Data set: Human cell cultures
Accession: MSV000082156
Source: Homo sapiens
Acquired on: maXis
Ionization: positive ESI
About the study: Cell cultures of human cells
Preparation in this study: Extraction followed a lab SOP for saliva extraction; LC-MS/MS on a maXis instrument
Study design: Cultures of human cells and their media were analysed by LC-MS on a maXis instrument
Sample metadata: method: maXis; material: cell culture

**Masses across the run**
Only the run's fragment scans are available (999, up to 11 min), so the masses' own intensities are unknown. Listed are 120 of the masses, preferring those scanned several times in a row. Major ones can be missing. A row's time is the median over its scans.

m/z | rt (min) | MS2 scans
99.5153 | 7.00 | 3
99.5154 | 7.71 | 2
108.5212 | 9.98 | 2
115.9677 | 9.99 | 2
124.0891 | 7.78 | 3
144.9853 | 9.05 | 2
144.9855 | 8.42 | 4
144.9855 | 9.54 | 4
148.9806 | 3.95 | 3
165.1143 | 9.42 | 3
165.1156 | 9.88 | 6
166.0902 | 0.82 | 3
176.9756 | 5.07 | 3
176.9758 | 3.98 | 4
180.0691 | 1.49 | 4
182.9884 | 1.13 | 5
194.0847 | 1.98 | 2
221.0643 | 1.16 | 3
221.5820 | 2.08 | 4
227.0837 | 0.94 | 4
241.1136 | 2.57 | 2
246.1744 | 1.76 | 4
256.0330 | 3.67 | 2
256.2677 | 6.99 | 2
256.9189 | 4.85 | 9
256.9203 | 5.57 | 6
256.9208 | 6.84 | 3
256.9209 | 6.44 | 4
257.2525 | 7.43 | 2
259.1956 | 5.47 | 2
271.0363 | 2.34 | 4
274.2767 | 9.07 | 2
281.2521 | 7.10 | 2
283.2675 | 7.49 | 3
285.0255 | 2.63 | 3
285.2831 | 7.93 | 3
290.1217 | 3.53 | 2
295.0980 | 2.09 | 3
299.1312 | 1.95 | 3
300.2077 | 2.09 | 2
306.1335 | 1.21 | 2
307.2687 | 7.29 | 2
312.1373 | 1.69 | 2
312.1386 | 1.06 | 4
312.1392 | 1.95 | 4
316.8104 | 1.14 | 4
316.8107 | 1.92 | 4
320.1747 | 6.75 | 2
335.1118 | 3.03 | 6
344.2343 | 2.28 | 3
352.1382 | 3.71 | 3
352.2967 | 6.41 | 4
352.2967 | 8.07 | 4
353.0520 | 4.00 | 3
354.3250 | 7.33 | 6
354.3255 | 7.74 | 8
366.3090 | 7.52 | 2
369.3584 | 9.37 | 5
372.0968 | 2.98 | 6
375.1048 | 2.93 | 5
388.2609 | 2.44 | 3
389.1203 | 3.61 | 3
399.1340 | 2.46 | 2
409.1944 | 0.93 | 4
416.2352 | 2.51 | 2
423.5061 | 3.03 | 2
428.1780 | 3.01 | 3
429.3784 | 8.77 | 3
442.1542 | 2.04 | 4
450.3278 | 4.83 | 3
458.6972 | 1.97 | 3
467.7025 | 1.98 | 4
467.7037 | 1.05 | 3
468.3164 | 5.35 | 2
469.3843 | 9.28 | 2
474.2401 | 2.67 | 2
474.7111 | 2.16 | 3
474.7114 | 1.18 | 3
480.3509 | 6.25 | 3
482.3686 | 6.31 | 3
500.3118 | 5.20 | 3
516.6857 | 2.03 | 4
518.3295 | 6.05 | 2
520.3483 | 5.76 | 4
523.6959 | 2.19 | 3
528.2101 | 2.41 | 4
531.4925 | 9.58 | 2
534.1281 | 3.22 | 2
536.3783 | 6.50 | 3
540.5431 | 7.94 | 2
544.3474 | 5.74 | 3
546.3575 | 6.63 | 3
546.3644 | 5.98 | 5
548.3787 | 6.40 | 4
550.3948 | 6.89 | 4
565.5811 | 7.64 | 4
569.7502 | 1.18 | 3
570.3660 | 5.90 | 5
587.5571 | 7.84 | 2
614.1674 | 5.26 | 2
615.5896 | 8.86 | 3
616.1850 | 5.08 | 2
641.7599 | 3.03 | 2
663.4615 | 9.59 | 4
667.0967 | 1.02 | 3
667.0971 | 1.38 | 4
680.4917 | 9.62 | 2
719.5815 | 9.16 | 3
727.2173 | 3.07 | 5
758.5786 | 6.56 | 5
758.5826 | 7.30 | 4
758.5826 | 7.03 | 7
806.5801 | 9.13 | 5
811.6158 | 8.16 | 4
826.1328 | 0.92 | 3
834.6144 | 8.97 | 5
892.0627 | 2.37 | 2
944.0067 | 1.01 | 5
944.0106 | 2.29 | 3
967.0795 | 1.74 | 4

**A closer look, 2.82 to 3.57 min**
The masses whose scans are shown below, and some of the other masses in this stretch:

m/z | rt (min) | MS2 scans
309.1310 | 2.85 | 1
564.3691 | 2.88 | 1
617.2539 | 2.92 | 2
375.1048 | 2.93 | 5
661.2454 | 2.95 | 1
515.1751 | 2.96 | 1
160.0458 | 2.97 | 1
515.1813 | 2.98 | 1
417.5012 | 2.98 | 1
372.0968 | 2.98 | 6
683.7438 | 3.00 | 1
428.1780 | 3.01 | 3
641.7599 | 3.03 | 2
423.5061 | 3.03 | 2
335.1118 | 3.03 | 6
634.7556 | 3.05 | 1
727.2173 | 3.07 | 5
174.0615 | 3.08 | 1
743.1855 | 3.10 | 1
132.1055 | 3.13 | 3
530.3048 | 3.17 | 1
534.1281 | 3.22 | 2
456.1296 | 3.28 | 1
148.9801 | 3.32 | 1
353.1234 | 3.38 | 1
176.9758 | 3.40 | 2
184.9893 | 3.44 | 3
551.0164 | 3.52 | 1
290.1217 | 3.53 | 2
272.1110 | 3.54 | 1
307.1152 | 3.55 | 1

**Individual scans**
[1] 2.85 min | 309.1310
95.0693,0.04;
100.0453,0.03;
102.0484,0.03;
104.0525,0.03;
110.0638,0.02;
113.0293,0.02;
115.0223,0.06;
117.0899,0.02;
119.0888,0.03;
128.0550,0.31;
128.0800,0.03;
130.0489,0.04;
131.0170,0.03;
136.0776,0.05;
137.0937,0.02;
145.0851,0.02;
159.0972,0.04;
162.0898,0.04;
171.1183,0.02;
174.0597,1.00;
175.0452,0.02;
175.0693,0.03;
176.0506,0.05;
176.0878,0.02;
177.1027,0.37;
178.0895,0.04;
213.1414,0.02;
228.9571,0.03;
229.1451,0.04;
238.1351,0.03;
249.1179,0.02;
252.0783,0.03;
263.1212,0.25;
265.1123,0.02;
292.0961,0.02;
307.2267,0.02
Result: [M+H]+ of C15H20N2O3S, probably benzylpenilloic acid, CC1(C)SC(CNC(=O)Cc2ccccc2)NC1C(=O)O. Estimated probability 0.75. Likely class: Carboxylic acids and derivatives.
Annotated peaks: m/z 115.0223 C5H7OS+ | m/z 128.0550 C6H10NS+ | m/z 136.0776 C8H10NO+ | m/z 174.0597 C7H12NO2S+ | m/z 177.1027 C10H13N2O+ | m/z 178.0895 C7H16NO2S+ | m/z 263.1212 C14H19N2OS+
Candidates for C15H20N2O3S [M+H]+, with the chance of each: 0.75 benzylpenilloic acid, CC1(C)SC(CNC(=O)Cc2ccccc2)NC1C(=O)O | 0.25 none of these

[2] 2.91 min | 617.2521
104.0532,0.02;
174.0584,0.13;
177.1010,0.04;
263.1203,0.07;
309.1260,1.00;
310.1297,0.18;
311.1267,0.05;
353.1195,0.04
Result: Elutes with scan 1, and the two masses fit one molecule, C15H20N2O3S, as [M+H]+ there and [2M+H]+ here. So this ion is probably C30H41N4O6S2+.
Annotated peaks: m/z 174.0584 C7H12NO2S+

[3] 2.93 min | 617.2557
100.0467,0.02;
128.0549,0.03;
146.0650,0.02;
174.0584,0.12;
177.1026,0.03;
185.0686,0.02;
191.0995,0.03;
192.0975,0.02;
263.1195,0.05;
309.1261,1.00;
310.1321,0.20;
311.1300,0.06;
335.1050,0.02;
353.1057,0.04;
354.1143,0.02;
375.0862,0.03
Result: Appears at about the same time as scan 1, and the two masses fit one molecule, C15H20N2O3S, as [M+H]+ there and [2M+H]+ here. That would make the ion C30H41N4O6S2+.
Annotated peaks: m/z 174.0584 C7H12NO2S+

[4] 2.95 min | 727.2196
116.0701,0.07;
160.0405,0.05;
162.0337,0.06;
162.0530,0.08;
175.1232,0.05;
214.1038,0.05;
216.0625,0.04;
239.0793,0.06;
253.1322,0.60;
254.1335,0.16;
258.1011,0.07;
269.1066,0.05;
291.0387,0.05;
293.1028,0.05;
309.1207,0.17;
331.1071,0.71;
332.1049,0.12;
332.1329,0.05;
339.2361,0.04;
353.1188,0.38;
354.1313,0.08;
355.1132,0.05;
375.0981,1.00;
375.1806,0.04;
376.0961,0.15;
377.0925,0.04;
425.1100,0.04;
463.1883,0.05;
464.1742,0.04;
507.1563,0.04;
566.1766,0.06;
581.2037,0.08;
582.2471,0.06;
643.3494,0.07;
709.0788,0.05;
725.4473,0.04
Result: C32H40N4NaO10S2+; most likely C16H20N2O5S as [2M+Na]+. No structure assigned. Another ion of the same compound would help confirm this. Estimated probability 0.73.
Annotated peaks: m/z 116.0701 C5H10NO2+

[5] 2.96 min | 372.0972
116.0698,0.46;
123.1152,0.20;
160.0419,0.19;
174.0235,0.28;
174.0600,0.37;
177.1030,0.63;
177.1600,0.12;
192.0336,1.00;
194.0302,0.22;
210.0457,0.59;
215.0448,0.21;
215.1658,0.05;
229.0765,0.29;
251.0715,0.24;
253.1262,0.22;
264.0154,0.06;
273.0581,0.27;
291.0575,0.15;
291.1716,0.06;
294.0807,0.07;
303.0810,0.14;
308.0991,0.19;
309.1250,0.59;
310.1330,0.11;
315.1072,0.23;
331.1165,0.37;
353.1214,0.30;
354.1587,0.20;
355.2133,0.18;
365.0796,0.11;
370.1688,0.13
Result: Candidate ion formulas, none certain: C16H17F3N3O2S+, score 0.88. If right, neutral C16H16F3N3O2S, [M+H]+. Under C16H17F3N3O2S+: fragment formulas: 309.1250 C16H16F3N2O+, 308.0991 C15H13F3N3O+, 294.0807 C12H15F3NO2S+, 273.0581 C13H12F3OS+, 229.0765 C13H10FN2O+, 174.0600 C7H12NO2S+, 116.0698 C5H10NO2+.

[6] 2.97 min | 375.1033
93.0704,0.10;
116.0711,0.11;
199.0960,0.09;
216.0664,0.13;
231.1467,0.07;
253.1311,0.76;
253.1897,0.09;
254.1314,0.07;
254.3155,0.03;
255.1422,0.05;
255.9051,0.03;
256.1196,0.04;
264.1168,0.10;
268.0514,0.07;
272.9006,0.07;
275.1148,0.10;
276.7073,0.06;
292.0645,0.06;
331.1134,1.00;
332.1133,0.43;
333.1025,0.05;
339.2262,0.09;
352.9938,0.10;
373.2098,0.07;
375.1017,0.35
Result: C16H20N2NaO5S+; most likely C16H20N2O5S as [M+Na]+. No structure assigned. A better scan would help confirm this. Estimated probability 0.84.
Annotated peaks: m/z 93.0704 C7H9+ | m/z 116.0711 C5H10NO2+ | m/z 253.1311 C14H18N2NaO+ | m/z 331.1134 C15H20N2NaO3S+ | m/z 375.1017 C16H20N2NaO5S+ (precursor)
Candidates for C16H20N2O5S [M+Na]+, with the chance of each: 0.43 Benzylpenicilloic acid, CC1(C)SC(C(NC(=O)Cc2ccccc2)C(=O)O)NC1C(=O)O | 0.08 CC(C)(S)C(NC=C(NC(=O)Cc1ccccc1)C(=O)O)C(=O)O | 0.04 CC1(C)C(C(=O)O)N2C(=O)C(NC(=O)Cc3ccccc3)C2[SH]1O | 0.45 none of these

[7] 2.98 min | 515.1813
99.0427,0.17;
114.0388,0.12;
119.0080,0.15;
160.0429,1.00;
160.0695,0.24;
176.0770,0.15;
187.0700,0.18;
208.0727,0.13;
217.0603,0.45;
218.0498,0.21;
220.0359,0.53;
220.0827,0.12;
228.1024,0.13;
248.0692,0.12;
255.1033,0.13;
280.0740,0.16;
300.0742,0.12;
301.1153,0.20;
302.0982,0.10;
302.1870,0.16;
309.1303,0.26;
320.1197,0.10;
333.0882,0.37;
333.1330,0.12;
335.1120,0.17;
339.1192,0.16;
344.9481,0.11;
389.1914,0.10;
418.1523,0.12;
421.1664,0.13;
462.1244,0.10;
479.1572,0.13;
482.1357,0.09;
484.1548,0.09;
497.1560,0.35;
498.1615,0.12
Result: Neutral losses: 2 H2O to 479.1572, C6H12O6 to 335.1120.

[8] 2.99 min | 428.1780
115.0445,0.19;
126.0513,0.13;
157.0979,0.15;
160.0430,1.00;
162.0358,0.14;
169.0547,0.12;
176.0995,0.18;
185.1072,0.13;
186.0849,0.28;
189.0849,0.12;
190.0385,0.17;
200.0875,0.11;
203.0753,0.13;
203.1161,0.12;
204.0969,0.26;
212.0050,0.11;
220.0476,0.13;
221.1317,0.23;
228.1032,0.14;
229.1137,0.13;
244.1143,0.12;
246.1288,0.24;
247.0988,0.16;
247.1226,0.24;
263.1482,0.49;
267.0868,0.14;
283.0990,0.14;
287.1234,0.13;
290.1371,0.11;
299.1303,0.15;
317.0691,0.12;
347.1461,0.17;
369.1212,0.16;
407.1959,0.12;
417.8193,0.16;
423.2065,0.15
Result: Neutral losses: C5H7NO3 to 299.1303.

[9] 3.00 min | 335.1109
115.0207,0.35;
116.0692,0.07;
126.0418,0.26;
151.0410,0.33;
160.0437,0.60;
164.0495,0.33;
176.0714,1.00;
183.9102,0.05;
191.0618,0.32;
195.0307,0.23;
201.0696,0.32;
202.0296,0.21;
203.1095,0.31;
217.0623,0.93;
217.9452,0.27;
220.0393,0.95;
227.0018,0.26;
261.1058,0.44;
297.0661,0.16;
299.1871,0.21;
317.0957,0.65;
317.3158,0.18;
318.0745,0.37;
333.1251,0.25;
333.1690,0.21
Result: Comes out with scan 4, and the two masses fit one molecule, C16H20N2O5S, as [2M+Na]+ there and [M+H-H2O]+ here. From this scan alone: Tentatively Penicillin G, CC1(C)SC2C(NC(=O)Cc3ccccc3)C(=O)N2C1C(=O)O or a related isomer (C16H18N2O4S, [M+H]+). Estimated probability 0.56.
Annotated peaks: m/z 115.0207 C5H7OS+ | m/z 151.0410 C8H7O3+ | m/z 160.0437 C6H10NO2S+ | m/z 176.0714 C10H10NO2+ | m/z 191.0618 C13H7N2+ | m/z 201.0696 C8H13N2O2S+ | m/z 217.0623 C11H9N2O3+ | m/z 261.1058 C14H17N2OS+ | m/z 317.0957 C16H17N2O3S+

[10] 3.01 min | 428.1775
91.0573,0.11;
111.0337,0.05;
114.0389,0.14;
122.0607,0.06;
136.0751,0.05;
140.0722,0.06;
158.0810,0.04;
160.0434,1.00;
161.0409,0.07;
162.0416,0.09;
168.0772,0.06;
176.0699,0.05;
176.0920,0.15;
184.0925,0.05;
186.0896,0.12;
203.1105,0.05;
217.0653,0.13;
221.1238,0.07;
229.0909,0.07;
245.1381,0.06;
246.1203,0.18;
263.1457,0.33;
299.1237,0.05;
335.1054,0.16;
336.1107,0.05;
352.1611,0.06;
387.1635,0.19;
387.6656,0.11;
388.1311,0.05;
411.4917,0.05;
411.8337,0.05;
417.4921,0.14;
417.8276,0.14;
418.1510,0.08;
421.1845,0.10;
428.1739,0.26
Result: No annotation.

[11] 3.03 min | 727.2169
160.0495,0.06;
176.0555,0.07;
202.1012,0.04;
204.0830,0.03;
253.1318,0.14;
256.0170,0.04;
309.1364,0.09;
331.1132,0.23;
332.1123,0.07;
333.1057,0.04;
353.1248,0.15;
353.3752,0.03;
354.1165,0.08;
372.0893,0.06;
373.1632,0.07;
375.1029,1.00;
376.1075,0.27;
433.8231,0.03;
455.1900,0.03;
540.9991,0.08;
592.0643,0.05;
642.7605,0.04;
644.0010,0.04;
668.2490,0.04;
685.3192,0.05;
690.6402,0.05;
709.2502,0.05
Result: C32H40N4NaO10S2+; most likely C16H20N2O5S as [2M+Na]+. No structure assigned. Another ion of the same compound would help confirm this. Estimated probability 0.77.
Annotated peaks: m/z 540.9991 C21H14N2NaO10S2+

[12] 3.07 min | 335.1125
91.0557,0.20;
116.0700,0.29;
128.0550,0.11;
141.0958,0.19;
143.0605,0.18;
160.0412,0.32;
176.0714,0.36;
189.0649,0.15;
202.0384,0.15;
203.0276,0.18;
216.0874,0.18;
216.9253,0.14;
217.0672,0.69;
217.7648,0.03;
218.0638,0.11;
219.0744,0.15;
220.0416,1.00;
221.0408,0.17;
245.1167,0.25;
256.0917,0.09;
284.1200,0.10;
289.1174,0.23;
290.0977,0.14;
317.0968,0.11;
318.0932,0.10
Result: Appears at about the same time as scan 4, and together they fit one molecule, C16H20N2O5S, as [2M+Na]+ there and [M+H-H2O]+ here. Without that clue: [M+H]+ of C16H18N2O4S; probably Penicillin G, CC1(C)SC2C(NC(=O)Cc3ccccc3)C(=O)N2C1C(=O)O or a near isomer. A better scan would help confirm this. Estimated probability 0.75.
Annotated peaks: m/z 91.0557 C7H7+ | m/z 116.0700 C5H10NO2+ | m/z 128.0550 C6H10NS+ | m/z 143.0605 C9H7N2+ | m/z 160.0412 C9H6NO2+ | m/z 176.0714 C10H10NO2+ | m/z 189.0649 C10H9N2O2+ | m/z 203.0276 C10H7N2OS+ | m/z 216.0874 C13H14NS+ | m/z 218.0638 C12H12NOS+ | m/z 245.1167 C15H17O3+ | m/z 289.1174 C15H17N2O4+ | m/z 317.0968 C16H17N2O3S+

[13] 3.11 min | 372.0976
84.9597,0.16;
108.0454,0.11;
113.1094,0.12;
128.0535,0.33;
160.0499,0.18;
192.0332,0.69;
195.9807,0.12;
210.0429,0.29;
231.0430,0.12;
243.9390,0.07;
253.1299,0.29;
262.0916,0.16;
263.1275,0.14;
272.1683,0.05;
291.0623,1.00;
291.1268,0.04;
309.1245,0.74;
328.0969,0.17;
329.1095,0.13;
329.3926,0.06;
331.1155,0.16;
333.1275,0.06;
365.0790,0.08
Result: Neutral losses: C6H10O5 to 210.0429, C6H12O6 to 192.0332. Low-mass fragments fit 113.1094 C6H13N2+.

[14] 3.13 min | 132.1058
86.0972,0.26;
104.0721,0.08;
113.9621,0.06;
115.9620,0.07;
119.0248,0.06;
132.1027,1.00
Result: Unknown.

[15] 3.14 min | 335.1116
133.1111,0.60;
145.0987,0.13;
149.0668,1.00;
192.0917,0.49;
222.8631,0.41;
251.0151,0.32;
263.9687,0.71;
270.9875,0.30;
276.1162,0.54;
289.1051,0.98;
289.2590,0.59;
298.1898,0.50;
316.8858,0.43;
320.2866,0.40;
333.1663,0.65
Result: Elutes with scan 4, and the two masses fit one molecule, C16H20N2O5S, as [2M+Na]+ there and [M+H-H2O]+ here. The ion is then C16H19N2O4S+.

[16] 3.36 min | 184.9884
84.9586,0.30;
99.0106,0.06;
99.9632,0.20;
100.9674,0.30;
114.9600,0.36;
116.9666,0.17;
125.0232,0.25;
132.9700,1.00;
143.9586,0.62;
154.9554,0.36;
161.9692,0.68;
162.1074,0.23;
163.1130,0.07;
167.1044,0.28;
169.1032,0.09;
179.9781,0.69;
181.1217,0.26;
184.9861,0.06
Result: Reads as inorganic or metal-containing ion. A better scan would help confirm this. Estimated probability 0.74.

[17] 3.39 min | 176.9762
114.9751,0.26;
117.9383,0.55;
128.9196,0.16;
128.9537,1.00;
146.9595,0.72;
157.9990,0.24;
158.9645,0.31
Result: Reads as inorganic or metal-containing ion. Estimated probability 0.80.

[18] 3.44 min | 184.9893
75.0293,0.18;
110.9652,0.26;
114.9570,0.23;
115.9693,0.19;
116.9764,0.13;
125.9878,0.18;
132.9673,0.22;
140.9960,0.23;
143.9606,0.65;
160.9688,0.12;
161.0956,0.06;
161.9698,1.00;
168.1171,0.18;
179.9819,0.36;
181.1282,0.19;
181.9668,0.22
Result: Reads as inorganic or metal-containing ion. A better scan would help confirm this. Estimated probability 0.77.

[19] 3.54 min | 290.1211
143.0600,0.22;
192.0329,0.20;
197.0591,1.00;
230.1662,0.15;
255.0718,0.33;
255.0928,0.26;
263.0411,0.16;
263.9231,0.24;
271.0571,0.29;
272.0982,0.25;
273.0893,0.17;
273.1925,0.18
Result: Candidate ion formulas, none certain: C16H17FNO3+, score 0.13; C19H16NO2+, score 0.12.

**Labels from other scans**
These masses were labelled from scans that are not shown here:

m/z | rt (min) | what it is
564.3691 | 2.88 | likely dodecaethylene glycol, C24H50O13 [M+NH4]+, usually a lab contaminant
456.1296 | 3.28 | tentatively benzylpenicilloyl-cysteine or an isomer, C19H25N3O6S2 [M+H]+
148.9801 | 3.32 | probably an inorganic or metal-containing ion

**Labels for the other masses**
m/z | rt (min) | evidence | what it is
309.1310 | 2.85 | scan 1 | likely benzylpenilloic acid, C15H20N2O3S [M+H]+
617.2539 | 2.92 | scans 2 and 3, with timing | probably [2M+H]+ of the molecule that gives 309.1310 (likely benzylpenilloic acid)
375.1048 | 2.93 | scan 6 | probably C16H20N2O5S [M+Na]+
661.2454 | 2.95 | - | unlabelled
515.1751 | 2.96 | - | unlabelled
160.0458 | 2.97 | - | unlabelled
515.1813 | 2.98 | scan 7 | unlabelled
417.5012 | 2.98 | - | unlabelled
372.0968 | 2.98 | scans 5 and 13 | unlabelled
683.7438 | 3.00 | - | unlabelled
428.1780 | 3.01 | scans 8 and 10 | unlabelled
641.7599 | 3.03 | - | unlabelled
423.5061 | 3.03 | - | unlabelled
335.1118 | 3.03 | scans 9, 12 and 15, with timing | likely Penicillin G or an isomer, C16H18N2O4S [M+H]+, though it may just be [M+H-H2O]+ of the molecule that gives 727.2173 (C16H20N2O5S)
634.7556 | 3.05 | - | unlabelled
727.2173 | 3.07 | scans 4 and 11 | probably C16H20N2O5S [2M+Na]+
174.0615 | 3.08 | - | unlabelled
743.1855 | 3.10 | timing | probably [2M+K]+ of the molecule that gives 727.2173 (C16H20N2O5S)
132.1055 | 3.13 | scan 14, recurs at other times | unlabelled (perhaps background, or a peak's tail)
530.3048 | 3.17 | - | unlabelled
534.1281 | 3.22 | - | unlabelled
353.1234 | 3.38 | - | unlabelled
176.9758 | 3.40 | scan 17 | probably an inorganic or metal-containing ion
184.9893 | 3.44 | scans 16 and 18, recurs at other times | probably an inorganic or metal-containing ion (perhaps background, or a peak's tail)
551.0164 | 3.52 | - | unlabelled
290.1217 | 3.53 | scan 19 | unlabelled
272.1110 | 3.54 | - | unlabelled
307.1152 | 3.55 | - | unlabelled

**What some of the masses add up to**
- At 2.85 min, 2 masses probably come from one molecule, likely benzylpenilloic acid (C15H20N2O3S): 309.1310 [M+H]+ and 617.2539 [2M+H]+.
- At 3.07 min, 2 masses probably come from one molecule, C16H20N2O5S: 727.2173 [2M+Na]+ and 743.1855 [2M+K]+.